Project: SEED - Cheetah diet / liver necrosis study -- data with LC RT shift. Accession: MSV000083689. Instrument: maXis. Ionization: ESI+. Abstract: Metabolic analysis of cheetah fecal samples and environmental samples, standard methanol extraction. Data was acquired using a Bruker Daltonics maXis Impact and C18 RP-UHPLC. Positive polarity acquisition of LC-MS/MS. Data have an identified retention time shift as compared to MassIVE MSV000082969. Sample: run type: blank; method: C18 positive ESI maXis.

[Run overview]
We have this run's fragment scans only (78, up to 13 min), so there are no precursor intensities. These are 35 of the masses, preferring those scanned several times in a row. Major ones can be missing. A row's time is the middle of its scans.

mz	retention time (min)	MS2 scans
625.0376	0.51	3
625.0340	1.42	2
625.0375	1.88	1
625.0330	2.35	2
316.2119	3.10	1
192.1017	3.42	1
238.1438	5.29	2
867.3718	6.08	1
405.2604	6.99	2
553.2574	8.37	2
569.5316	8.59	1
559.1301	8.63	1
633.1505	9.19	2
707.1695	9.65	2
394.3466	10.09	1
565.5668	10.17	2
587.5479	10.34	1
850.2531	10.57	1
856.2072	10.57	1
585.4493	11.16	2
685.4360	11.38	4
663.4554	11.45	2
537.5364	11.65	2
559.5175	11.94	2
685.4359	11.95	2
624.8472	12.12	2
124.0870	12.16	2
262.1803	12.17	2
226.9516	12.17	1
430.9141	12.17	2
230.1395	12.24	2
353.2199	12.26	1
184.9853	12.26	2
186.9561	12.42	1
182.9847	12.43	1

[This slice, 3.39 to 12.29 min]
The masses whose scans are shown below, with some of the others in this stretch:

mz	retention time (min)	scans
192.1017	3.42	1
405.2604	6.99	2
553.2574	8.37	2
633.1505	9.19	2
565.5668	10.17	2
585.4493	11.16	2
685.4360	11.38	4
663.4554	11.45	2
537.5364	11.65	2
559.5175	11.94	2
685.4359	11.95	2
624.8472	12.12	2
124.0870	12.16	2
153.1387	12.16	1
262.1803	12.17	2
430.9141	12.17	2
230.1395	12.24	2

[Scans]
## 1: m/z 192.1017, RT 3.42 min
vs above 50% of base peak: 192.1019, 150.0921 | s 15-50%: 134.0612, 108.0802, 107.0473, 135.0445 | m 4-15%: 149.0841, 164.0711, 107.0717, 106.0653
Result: Composition C11H14NO2+; not identified further. Confidence 1.00. Class: Pyridines and derivatives.
Peak formulas, by exact mass: 106.0653 C7H8N+ (C4H6O2 lost); 108.0802 C7H10N+ (C4H4O2 lost); 135.0445 C8H7O2+ (C3H7N lost); 149.0841 C9H11NO+•; 150.0921 C9H12NO+ (C2H2O lost); 164.0711 C9H10NO2+ (C2H4 lost); 192.1019 C11H14NO2+ precursor

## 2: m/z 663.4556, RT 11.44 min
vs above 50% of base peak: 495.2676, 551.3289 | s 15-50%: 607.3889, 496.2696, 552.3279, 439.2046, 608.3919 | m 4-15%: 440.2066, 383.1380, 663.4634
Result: Tris(2,4-di-tert-butylphenyl)phosphate, C42H63O4P, [M+H]+, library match (level 2). SMILES CC(C)(C)c1ccc(OP(=O)(Oc2ccc(C(C)(C)C)cc2C(C)(C)C)Oc2ccc(C(C)(C)C)cc2C(C)(C)C)c(C(C)(C)C)c1. Compound class: Organic acids and derivatives / Organic phosphoric acids and derivatives.
Peak formulas, by exact mass: 439.2046 C26H32O4P+; 495.2676 C30H40O4P+; 551.3289 C34H48O4P+; 607.3889 C38H56O4P+ (C4H8 lost)

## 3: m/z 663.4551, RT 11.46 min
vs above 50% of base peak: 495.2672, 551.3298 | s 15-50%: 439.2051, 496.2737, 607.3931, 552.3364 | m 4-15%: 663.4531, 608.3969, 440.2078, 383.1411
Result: Level 2: Tris(2,4-di-tert-butylphenyl)phosphate | C42H63O4P | [M+H]+ | CC(C)(C)c1ccc(OP(=O)(Oc2ccc(C(C)(C)C)cc2C(C)(C)C)Oc2ccc(C(C)(C)C)cc2C(C)(C)C)c(C(C)(C)C)c1. Compound class: Organic acids and derivatives > Organic phosphoric acids and derivatives.
Peak formulas, by exact mass: 383.1411 C22H24O4P+; 439.2051 C26H32O4P+; 495.2672 C30H40O4P+; 496.2737 C30H41O4P+•; 551.3298 C34H48O4P+; 552.3364 C34H49O4P+•; 607.3931 C38H56O4P+ (C4H8 lost); 608.3969 C38H57O4P+•; 663.4531 C42H64O4P+ precursor

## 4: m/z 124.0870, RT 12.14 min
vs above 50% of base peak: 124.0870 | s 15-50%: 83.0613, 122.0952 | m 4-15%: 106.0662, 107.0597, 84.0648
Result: Composition C6H10N3+; not identified further. Confidence 0.96.
Peak formulas, by exact mass: 83.0613 C4H7N2+ (C2H3N lost); 107.0597 C6H7N2+ (NH3 lost); 124.0870 C6H10N3+ precursor

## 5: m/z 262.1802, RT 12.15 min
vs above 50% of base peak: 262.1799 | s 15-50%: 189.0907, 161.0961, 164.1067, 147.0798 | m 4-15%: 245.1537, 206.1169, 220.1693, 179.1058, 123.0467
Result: Composition C16H24NO2+; not identified further. Confidence 0.98.
Peak formulas, by exact mass: 147.0798 C10H11O+; 161.0961 C11H13O+; 164.1067 C10H14NO+ (C6H10O lost); 179.1058 C11H15O2+ (C5H9N lost); 189.0907 C12H13O2+ (C4H11N lost); 206.1169 C12H16NO2+ (C4H8 lost); 220.1693 C14H22NO+ (C2H2O lost); 245.1537 C16H21O2+ (NH3 lost); 262.1799 C16H24NO2+ precursor

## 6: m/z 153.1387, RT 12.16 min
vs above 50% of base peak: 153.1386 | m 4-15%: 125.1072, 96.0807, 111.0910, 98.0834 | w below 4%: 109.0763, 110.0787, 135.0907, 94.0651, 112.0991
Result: [M+H]+ of C9H16N2. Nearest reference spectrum 1,8-Diazabicyclo[5.4.0]undec-7-ene, C1CCC2=NCCCN2CC1; the fit is partial, so an isomer is as likely. Compound class: Organoheterocyclic compounds > Azepanes.
Peak formulas, by exact mass: 96.0807 C6H10N+ (C3H7N lost); 111.0910 C6H11N2+ (C3H6 lost); 125.1072 C7H13N2+ (C2H4 lost); 153.1386 C9H17N2+ precursor

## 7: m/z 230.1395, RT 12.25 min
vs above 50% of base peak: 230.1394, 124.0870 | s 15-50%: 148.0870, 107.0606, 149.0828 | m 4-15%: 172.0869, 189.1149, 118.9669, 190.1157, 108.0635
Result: Composition C12H16N5+; not identified further. Confidence 1.00. Class: Diazines.
Peak formulas, by exact mass: 107.0606 C6H7N2+; 124.0870 C6H10N3+; 148.0870 C8H10N3+ (C4H6N2 lost); 149.0828 C7H9N4+ (C5H7N lost); 172.0869 C10H10N3+ (C2H6N2 lost); 230.1394 C12H16N5+ precursor

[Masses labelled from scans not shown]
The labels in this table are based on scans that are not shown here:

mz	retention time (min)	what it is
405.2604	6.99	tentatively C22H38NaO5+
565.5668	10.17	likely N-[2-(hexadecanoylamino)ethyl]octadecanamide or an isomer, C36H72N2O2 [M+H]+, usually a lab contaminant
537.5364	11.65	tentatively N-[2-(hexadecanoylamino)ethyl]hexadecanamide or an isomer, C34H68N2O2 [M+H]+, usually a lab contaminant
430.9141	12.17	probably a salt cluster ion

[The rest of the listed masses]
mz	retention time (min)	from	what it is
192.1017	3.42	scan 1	C11H14NO2+
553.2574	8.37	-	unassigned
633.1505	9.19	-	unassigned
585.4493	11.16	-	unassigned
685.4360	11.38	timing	probably [M+Na]+ of the molecule that gives 663.4554 (putatively Tris(2,4-di-tert-butylphenyl)phosphate), usually a lab contaminant
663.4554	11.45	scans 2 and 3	putatively Tris(2,4-di-tert-butylphenyl)phosphate, C42H63O4P [M+H]+, usually a lab contaminant
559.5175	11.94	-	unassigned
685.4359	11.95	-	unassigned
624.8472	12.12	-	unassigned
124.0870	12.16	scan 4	C6H10N3+
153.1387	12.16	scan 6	tentatively 1,8-Diazabicyclo[5.4.0]undec-7-ene or an isomer, C9H16N2 [M+H]+, usually a lab contaminant
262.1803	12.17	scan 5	C16H24NO2+
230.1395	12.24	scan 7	C12H16N5+

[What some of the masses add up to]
- At 11.45 min, 2 masses probably come from one molecule, putatively Tris(2,4-di-tert-butylphenyl)phosphate (C42H63O4P), usually a lab contaminant: 663.4554 [M+H]+ and 685.4360 [M+Na]+.